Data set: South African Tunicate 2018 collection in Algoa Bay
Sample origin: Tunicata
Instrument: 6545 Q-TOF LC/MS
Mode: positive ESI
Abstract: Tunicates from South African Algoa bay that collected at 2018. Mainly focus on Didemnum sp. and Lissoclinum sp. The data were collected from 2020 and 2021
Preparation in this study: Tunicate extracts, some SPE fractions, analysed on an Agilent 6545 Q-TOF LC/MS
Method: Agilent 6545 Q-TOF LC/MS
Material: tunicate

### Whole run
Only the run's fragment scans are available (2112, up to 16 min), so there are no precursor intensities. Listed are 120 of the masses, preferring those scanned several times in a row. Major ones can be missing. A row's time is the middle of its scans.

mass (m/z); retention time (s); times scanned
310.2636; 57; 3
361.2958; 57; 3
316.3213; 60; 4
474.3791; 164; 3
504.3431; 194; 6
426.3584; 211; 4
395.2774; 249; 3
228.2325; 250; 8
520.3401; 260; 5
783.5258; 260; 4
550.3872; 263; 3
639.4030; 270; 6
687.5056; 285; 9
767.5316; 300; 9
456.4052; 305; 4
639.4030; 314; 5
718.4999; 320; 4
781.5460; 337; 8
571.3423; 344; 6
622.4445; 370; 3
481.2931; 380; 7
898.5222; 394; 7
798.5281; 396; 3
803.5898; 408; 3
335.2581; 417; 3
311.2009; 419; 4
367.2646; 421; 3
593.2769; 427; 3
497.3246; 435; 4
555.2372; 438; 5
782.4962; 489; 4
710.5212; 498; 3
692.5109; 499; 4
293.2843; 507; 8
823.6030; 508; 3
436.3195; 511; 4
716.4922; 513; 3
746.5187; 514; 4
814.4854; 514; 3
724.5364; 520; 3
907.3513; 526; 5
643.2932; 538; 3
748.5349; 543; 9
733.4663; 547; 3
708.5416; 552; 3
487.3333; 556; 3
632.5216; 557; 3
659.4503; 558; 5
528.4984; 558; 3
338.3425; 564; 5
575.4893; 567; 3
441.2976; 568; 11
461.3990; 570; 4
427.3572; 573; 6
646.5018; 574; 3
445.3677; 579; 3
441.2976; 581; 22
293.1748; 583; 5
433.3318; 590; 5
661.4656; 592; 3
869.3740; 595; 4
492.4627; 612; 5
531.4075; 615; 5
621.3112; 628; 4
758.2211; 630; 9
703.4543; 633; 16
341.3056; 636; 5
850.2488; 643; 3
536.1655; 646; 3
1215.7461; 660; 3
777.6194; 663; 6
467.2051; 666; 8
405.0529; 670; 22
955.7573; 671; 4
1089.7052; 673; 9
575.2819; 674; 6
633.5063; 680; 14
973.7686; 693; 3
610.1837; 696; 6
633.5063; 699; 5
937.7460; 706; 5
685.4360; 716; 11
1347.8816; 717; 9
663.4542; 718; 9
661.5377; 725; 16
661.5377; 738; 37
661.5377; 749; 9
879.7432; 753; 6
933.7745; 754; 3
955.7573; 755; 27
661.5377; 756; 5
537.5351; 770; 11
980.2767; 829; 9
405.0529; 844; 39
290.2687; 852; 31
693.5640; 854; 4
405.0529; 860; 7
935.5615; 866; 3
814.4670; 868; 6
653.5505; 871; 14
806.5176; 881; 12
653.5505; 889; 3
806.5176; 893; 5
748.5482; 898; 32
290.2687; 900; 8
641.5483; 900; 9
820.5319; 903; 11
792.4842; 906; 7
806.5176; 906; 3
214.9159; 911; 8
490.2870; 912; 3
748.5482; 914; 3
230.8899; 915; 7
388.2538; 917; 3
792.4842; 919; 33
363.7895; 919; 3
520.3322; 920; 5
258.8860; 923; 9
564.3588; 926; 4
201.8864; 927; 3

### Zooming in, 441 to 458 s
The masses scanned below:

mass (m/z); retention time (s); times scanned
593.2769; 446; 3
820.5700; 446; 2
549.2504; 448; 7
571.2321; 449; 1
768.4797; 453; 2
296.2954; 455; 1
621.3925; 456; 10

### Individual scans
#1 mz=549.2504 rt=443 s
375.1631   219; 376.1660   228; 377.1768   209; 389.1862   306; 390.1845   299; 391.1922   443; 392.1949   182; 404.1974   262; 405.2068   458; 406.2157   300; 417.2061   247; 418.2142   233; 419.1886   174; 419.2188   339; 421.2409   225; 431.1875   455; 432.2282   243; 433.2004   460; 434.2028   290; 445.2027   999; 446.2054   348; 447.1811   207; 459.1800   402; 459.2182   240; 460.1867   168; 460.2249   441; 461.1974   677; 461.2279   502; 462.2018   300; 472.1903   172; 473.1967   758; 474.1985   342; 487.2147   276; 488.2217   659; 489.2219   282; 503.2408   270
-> Ion formula probably C33H33N4O4+. Estimated probability 0.51.
Peak formulas, by exact mass: m/z 375.1631 C27H21NO+•; m/z 376.1660 C22H22N3O3+ (loss of C11H11NO); m/z 377.1768 C25H21N4+ (loss of C8H12O4); m/z 389.1862 C24H25N2O3+ (loss of C9H8N2O); m/z 390.1845 C28H24NO+ (loss of C5H9N3O3); m/z 404.1974 C24H26N3O3+ (loss of C9H7NO); m/z 406.2157 C29H28NO+ (loss of C4H5N3O3); m/z 419.2188 C25H29N3O3+•; m/z 421.2409 C30H31NO+•; m/z 431.1875 C28H23N4O+ (loss of C5H10O3); m/z 433.2004 C28H25N4O+ (loss of C5H8O3); m/z 445.2027 C29H25N4O+ (loss of C4H8O3); m/z 447.1811 C28H23N4O2+ (loss of C5H10O2); m/z 459.1800 C29H23N4O2+ (loss of C4H10O2); m/z 459.2182 C30H27N4O+ (loss of C3H6O3); m/z 460.1867 C29H24N4O2+•; m/z 461.1974 C29H25N4O2+ (loss of C4H8O2); m/z 472.1903 C32H26NO3+ (loss of CH7N3O); m/z 473.1967 C30H25N4O2+ (loss of C3H8O2); m/z 487.2147 C31H27N4O2+ (loss of C2H6O2)

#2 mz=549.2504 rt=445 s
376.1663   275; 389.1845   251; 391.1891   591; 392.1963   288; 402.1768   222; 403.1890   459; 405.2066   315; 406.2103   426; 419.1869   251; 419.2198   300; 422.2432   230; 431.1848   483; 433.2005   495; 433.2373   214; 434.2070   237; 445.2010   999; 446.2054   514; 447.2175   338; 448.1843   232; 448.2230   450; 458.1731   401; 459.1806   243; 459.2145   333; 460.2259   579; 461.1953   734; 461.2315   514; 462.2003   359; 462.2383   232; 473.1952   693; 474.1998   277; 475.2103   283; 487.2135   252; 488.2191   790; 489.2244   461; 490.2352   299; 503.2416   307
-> Ion formula probably C33H33N4O4+. Estimated probability 0.51.
Peak formulas, by exact mass: m/z 376.1663 C22H22N3O3+ (loss of C11H11NO); m/z 389.1845 C24H25N2O3+ (loss of C9H8N2O); m/z 391.1891 C25H27O4+ (loss of C8H6N4); m/z 392.1963 C23H26N3O3+ (loss of C10H7NO); m/z 403.1890 C26H27O4+ (loss of C7H6N4); m/z 406.2103 C24H28N3O3+ (loss of C9H5NO); m/z 419.1869 C27H23N4O+ (loss of C6H10O3); m/z 431.1848 C28H23N4O+ (loss of C5H10O3); m/z 433.2005 C28H25N4O+ (loss of C5H8O3); m/z 434.2070 C25H28N3O4+ (loss of C8H5N); m/z 445.2010 C29H25N4O+ (loss of C4H8O3); m/z 446.2054 C26H28N3O4+ (loss of C7H5N); m/z 447.2175 C29H27N4O+ (loss of C4H6O3); m/z 459.1806 C29H23N4O2+ (loss of C4H10O2); m/z 459.2145 C27H29N3O4+•; m/z 460.2259 C32H30NO2+ (loss of CH3N3O2); m/z 461.1953 C29H25N4O2+ (loss of C4H8O2); m/z 461.2315 C30H29N4O+ (loss of C3H4O3); m/z 473.1952 C30H25N4O2+ (loss of C3H8O2); m/z 475.2103 C30H27N4O2+ (loss of C3H6O2); m/z 487.2135 C31H27N4O2+ (loss of C2H6O2); m/z 503.2416 C32H31N4O2+ (loss of CH2O2)

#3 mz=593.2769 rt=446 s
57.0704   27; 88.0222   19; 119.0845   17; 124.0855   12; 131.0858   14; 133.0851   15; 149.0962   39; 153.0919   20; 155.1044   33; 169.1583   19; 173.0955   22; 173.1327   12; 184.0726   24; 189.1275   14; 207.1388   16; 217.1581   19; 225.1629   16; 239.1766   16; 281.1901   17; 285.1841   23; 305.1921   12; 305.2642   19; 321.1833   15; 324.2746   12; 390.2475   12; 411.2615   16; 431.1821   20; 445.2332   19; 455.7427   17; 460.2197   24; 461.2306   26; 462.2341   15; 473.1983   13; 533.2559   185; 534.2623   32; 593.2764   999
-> Ion formula probably C35H37N4O5+. This scan alone may not settle the call. Estimated probability 0.71.
Peak formulas, by exact mass: m/z 57.0704 C4H9+; m/z 119.0845 C9H11+; m/z 131.0858 C10H11+; m/z 149.0962 C10H13O+; m/z 153.0919 C9H13O2+; m/z 169.1583 C11H21O+; m/z 173.0955 C12H13O+; m/z 173.1327 C13H17+; m/z 189.1275 C13H17O+; m/z 207.1388 C13H19O2+; m/z 217.1581 C15H21O+; m/z 225.1629 C17H21+; m/z 239.1766 C13H23N2O2+; m/z 281.1901 C20H25O+; m/z 285.1841 C19H25O2+; m/z 431.1821 C25H25N3O4+•; m/z 473.1983 C30H25N4O2+ (loss of C5H12O3); m/z 533.2559 C33H33N4O3+ (loss of C2H4O2); m/z 593.2764 precursor

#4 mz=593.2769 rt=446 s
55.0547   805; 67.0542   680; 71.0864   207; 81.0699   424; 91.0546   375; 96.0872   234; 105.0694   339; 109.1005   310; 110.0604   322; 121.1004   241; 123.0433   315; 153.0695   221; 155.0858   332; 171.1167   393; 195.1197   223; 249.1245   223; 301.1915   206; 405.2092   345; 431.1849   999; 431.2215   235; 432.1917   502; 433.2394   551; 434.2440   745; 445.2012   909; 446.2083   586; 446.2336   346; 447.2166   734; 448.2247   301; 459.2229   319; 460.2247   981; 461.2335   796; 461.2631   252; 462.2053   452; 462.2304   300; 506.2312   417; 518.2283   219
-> Ion formula probably C35H37N4O5+. Estimated probability 0.63. Class: Tetrapyrroles and derivatives.
Peak formulas, by exact mass: m/z 55.0547 C4H7+; m/z 67.0542 C5H7+; m/z 71.0864 C5H11+; m/z 81.0699 C6H9+; m/z 91.0546 C7H7+; m/z 105.0694 C8H9+; m/z 109.1005 C8H13+; m/z 110.0604 C6H8NO+; m/z 121.1004 C9H13+; m/z 123.0433 C7H7O2+; m/z 153.0695 C12H9+; m/z 155.0858 C12H11+; m/z 171.1167 C13H15+; m/z 249.1245 C13H17N2O3+; m/z 301.1915 C18H25N2O2+; m/z 432.1917 C25H26N3O4+ (loss of C10H11NO); m/z 434.2440 C26H32N3O3+ (loss of C9H5NO2); m/z 446.2083 C26H28N3O4+ (loss of C9H9NO); m/z 446.2336 C28H32NO4+ (loss of C7H5N3O); m/z 461.2335 C30H29N4O+ (loss of C5H8O4); m/z 462.2053 C31H28NO3+ (loss of C4H9N3O2); m/z 462.2304 C31H30N2O2+•; m/z 506.2312 C33H32NO4+ (loss of C2H5N3O); m/z 518.2283 C32H30N4O3+•

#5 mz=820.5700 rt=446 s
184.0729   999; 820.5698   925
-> Ion formula probably C43H83NO11P+. Estimated probability 0.54.
Peak formulas, by exact mass: m/z 184.0729 C5H15NO4P+; m/z 820.5698 precursor

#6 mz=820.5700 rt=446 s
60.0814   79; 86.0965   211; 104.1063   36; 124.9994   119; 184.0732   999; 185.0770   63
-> Ion formula probably C43H83NO11P+. Estimated probability 0.63. Class: Glycerophospholipids.
Peak formulas, by exact mass: m/z 60.0814 C3H10N+; m/z 86.0965 C5H12N+; m/z 124.9994 C2H6O4P+; m/z 184.0732 C5H15NO4P+

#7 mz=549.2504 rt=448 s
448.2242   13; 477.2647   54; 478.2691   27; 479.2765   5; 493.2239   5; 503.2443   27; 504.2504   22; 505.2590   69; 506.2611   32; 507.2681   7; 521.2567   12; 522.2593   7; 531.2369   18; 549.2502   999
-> Tentatively C=Cc1c(C)c2cc3nc4c5c6nc(cc7[nH]c(cc1[nH]2)c(C)c7CC)C(C)=C6C(=O)OC5(O)C(=O)CCC4C3C or a related isomer (C33H32N4O4, [M+H]+). Estimated probability 0.50. Class: Tetrapyrroles and derivatives.
Peak formulas, by exact mass: m/z 477.2647 C31H33N4O+ (loss of C2O3); m/z 493.2239 C30H29N4O3+ (loss of C3H4O); m/z 503.2443 C32H31N4O2+ (loss of CH2O2); m/z 504.2504 C32H32N4O2+•; m/z 505.2590 C32H33N4O2+ (loss of CO2); m/z 521.2567 C32H33N4O3+ (loss of CO); m/z 531.2369 C33H31N4O3+ (loss of H2O); m/z 549.2502 precursor
Chance of each structure for C33H32N4O4 [M+H]+: 0.35 C=Cc1c(C)c2cc3nc4c5c6nc(cc7[nH]c(cc1[nH]2)c(C)c7CC)C(C)=C6C(=O)OC5(O)C(=O)CCC4C3C; 0.04 C=CC1=C(C)c2cc3[nH]c(c4c5[nH]c(cc6nc(cc1n2)C(C)=C6CC)c(C)c5C(=O)OC4=O)C(CCC=O)C3C (in silico); 0.61 other

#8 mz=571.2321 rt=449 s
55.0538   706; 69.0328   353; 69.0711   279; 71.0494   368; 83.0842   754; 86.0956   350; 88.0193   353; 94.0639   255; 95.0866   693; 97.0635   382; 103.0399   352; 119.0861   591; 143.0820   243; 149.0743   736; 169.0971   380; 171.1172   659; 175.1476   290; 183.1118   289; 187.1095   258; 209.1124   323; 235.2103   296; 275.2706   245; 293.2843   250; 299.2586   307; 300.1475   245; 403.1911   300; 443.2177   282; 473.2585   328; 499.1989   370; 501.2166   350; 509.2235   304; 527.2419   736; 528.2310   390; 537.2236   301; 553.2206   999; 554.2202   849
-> Appears at about the same time as scan 7, and together they fit one molecule, C33H32N4O4, as [M+H]+ there and [M+Na]+ here. So this ion is probably C33H32N4NaO4+.
Peak formulas, by exact mass: m/z 55.0538 C4H7+; m/z 69.0328 C4H5O+; m/z 71.0494 C4H7O+; m/z 86.0956 C5H12N+; m/z 119.0861 C9H11+; m/z 143.0820 C6H11N2O2+; m/z 169.0971 C8H13N2O2+; m/z 171.1172 C13H15+; m/z 175.1476 C13H19+; m/z 183.1118 C9H15N2O2+; m/z 187.1095 C11H16NaO+; m/z 300.1475 C18H19N3Na+; m/z 527.2419 C32H32N4NaO2+ (loss of CO2); m/z 553.2206 C33H30N4NaO3+ (loss of H2O)

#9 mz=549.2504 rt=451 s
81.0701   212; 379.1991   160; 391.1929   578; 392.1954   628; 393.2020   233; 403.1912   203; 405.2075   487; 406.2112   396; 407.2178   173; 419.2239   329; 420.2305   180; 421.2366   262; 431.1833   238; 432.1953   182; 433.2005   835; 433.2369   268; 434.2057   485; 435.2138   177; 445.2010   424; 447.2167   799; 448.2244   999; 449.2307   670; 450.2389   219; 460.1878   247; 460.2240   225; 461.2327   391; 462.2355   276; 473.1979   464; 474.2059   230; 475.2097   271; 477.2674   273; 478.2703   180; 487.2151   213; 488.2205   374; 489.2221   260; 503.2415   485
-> Ion C33H33N4O4+, likely [M+H]+ of C33H32N4O4; structure open. Estimated probability 0.91. Class: Tetrapyrroles and derivatives.
Peak formulas, by exact mass: m/z 81.0701 C6H9+; m/z 392.1954 C23H26N3O3+ (loss of C10H7NO); m/z 403.1912 C27H23N4+ (loss of C6H10O4); m/z 406.2112 C24H28N3O3+ (loss of C9H5NO); m/z 419.2239 C28H27N4+ (loss of C5H6O4); m/z 431.1833 C25H25N3O4+•; m/z 432.1953 C30H26NO2+ (loss of C3H7N3O2); m/z 433.2005 C28H25N4O+ (loss of C5H8O3); m/z 434.2057 C25H28N3O4+ (loss of C8H5N); m/z 435.2138 C25H29N3O4+•; m/z 445.2010 C29H25N4O+ (loss of C4H8O3); m/z 447.2167 C29H27N4O+ (loss of C4H6O3); m/z 450.2389 C29H30N4O+•; m/z 460.2240 C27H30N3O4+ (loss of C6H3N); m/z 461.2327 C30H29N4O+ (loss of C3H4O3); m/z 473.1979 C30H25N4O2+ (loss of C3H8O2); m/z 474.2059 C32H28NO3+ (loss of CH5N3O); m/z 487.2151 C31H27N4O2+ (loss of C2H6O2); m/z 503.2415 C32H31N4O2+ (loss of CH2O2)
Chance of each structure for C33H32N4O4 [M+H]+: 0.15 C=Cc1c(C)c2cc3nc4c5c6[nH]c(cc7nc(cc1[nH]2)C(C)=C7CC)c(C)c6C(=O)OC5(O)C(=O)CCC4C3C; 0.85 other

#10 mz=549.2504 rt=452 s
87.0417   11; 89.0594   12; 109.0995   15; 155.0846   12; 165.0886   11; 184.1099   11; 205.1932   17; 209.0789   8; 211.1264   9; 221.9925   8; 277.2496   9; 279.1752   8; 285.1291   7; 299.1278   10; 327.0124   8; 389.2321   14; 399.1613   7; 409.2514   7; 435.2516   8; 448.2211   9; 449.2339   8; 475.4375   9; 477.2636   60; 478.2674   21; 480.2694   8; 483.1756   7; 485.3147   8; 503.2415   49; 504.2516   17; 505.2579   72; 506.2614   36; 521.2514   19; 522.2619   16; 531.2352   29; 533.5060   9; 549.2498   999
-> Ion C33H33N4O4+, likely [M+H]+ of C33H32N4O4; structure open. Estimated probability 0.86. Class: Tetrapyrroles and derivatives. This scan alone may not settle the call.
Peak formulas, by exact mass: m/z 155.0846 C12H11+; m/z 165.0886 C8H11N3O+•; m/z 209.0789 C9H11N3O3+•; m/z 279.1752 C20H23O+; m/z 399.1613 C27H19N4+ (loss of C6H14O4); m/z 409.2514 C30H33O+ (loss of C3N4O3); m/z 435.2516 C29H31N4+ (loss of C4H2O4); m/z 449.2339 C29H29N4O+ (loss of C4H4O3); m/z 477.2636 C31H33N4O+ (loss of C2O3); m/z 503.2415 C32H31N4O2+ (loss of CH2O2); m/z 504.2516 C32H32N4O2+•; m/z 505.2579 C32H33N4O2+ (loss of CO2); m/z 521.2514 C32H33N4O3+ (loss of CO); m/z 549.2498 precursor
Chance of each structure for C33H32N4O4 [M+H]+: 0.12 C=Cc1c(C)c2cc3nc4c5c6[nH]c(cc7nc(cc1[nH]2)C(C)=C7CC)c(C)c6C(=O)OC5(O)C(=O)CCC4C3C; 0.88 other

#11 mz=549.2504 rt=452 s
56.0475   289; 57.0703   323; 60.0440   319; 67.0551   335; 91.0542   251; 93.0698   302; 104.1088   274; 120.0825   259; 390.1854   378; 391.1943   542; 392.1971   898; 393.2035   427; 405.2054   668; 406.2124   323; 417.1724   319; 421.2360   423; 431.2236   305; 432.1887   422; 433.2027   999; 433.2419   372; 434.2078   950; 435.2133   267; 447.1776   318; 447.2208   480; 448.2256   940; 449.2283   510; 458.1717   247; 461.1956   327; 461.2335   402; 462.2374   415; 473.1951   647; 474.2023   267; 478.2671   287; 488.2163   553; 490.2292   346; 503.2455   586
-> Ion C33H33N4O4+, likely [M+H]+ of C33H32N4O4; structure open. Estimated probability 0.88. Class: Tetrapyrroles and derivatives.
Peak formulas, by exact mass: m/z 57.0703 C4H9+; m/z 60.0440 C2H6NO+; m/z 67.0551 C5H7+; m/z 91.0542 C7H7+; m/z 93.0698 C7H9+; m/z 390.1854 C28H24NO+ (loss of C5H9N3O3); m/z 391.1943 C28H25NO+•; m/z 392.1971 C23H26N3O3+ (loss of C10H7NO); m/z 393.2035 C23H27N3O3+•; m/z 406.2124 C24H28N3O3+ (loss of C9H5NO); m/z 433.2027 C28H25N4O+ (loss of C5H8O3); m/z 433.2419 C31H31NO+•; m/z 434.2078 C25H28N3O4+ (loss of C8H5N); m/z 447.2208 C31H29NO2+•; m/z 448.2256 C31H30NO2+ (loss of C2H3N3O2); m/z 458.1717 C29H22N4O2+•; m/z 461.1956 C29H25N4O2+ (loss of C4H8O2); m/z 461.2335 C30H29N4O+ (loss of C3H4O3); m/z 473.1951 C30H25N4O2+ (loss of C3H8O2); m/z 474.2023 C30H26N4O2+•; m/z 503.2455 C32H31N4O2+ (loss of CH2O2)
Chance of each structure for C33H32N4O4 [M+H]+: 0.15 C=Cc1c(C)c2cc3nc4c5c6[nH]c(cc7nc(cc1[nH]2)C(C)=C7CC)c(C)c6C(=O)OC5(O)C(=O)CCC4C3C; 0.85 other

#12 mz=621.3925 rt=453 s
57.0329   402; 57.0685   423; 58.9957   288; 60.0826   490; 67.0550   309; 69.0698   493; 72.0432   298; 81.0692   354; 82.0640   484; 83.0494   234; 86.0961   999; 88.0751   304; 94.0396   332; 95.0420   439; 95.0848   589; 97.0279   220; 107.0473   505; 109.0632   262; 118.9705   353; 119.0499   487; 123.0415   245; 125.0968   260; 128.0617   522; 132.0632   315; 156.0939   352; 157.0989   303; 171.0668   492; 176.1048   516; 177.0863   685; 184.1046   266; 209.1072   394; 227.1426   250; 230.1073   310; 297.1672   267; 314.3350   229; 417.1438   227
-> Fragments with one fitting formula: 125.0968 C8H13O+, 95.0848 C7H11+, 94.0396 C4H4N3+, 88.0751 C4H10NO+, 86.0961 C5H12N+, 83.0494 C5H7O+, 81.0692 C6H9+, 69.0698 C5H9+, 67.0550 C5H7+, 57.0329 C3H5O+. Often a marker: 86.0961 (leucine or isoleucine immonium); isomers are possible. No confident formula. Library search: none.

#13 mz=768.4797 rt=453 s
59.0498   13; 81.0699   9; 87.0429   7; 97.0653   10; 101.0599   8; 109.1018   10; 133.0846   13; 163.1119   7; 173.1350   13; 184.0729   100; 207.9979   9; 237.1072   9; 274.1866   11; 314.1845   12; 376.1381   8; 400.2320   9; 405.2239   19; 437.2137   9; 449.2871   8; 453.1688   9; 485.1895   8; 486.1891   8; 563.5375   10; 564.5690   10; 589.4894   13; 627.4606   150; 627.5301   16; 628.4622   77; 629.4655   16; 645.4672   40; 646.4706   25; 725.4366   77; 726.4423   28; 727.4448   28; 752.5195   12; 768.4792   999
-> Ion formula probably C41H71NO10P+. Estimated probability 0.75.
Peak formulas, by exact mass: m/z 59.0498 C3H7O+; m/z 81.0699 C6H9+; m/z 97.0653 C6H9O+; m/z 101.0599 C5H9O2+; m/z 109.1018 C8H13+; m/z 163.1119 C11H15O+; m/z 184.0729 C5H15NO4P+; m/z 400.2320 C20H34NO7+; m/z 405.2239 C16H38O9P+; m/z 449.2871 C26H41O6+; m/z 453.1688 C22H30O8P+; m/z 486.1891 C22H33NO9P+; m/z 627.4606 C39H63O6+ (loss of C2H8NO4P); m/z 628.4622 C39H65O4P+•; m/z 645.4672 C39H66O5P+ (loss of C2H5NO5); m/z 725.4366 C39H66O10P+ (loss of C2H5N); m/z 727.4448 C38H66NO10P+•; m/z 768.4792 precursor

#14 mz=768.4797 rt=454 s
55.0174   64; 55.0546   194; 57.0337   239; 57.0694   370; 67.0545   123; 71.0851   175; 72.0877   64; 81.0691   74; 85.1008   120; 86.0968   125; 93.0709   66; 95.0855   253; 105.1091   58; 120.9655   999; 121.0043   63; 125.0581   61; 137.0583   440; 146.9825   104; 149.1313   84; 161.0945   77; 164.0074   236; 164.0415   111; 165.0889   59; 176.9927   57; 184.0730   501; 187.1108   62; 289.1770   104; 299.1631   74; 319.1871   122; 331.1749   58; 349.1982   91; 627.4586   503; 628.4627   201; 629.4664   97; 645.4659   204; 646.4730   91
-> Ion formula probably C41H71NO10P+.

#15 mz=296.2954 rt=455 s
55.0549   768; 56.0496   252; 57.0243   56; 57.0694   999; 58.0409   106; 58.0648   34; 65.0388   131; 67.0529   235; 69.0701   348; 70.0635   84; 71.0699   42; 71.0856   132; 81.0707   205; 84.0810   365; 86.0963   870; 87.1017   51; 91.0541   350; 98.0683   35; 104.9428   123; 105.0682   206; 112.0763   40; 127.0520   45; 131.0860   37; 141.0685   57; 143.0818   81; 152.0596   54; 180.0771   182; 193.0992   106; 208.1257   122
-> Ion formula probably C19H38NO+. Estimated probability 0.81.
Peak formulas, by exact mass: m/z 55.0549 C4H7+; m/z 56.0496 C3H6N+; m/z 57.0694 C4H9+; m/z 65.0388 C5H5+; m/z 69.0701 C5H9+; m/z 71.0856 C5H11+; m/z 81.0707 C6H9+; m/z 84.0810 C5H10N+; m/z 86.0963 C5H12N+; m/z 91.0541 C7H7+; m/z 112.0763 C6H10NO+ (loss of C13H28)

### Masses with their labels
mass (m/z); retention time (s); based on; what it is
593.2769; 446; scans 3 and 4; tentatively C35H37N4O5+
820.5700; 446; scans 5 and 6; tentatively C43H83NO11P+
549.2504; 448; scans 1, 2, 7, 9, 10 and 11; tentatively C=Cc1c(C)c2cc3nc4c5c6nc(cc7[nH]c(cc1[nH]2)c(C)c7CC)C(C)=C6C(=O)OC5(O)C(=O)CCC4C3C or an isomer, C33H32N4O4 [M+H]+
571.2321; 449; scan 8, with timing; probably [M+Na]+ of the molecule that gives 549.2504 (C33H32N4O4)
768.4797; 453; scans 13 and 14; tentatively C41H71NO10P+
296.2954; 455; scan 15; tentatively C19H38NO+
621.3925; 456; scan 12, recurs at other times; unlabelled (perhaps background, or a peak's tail)

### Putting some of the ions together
- At 448 s, 2 masses probably come from one molecule, tentatively C=Cc1c(C)c2cc3nc4c5c6nc(cc7[nH]c(cc1[nH]2)c(C)c7CC)C(C)=C6C(=O)OC5(O)C(=O)CCC4C3C or an isomer (C33H32N4O4): 549.2504 [M+H]+ and 571.2321 [M+Na]+.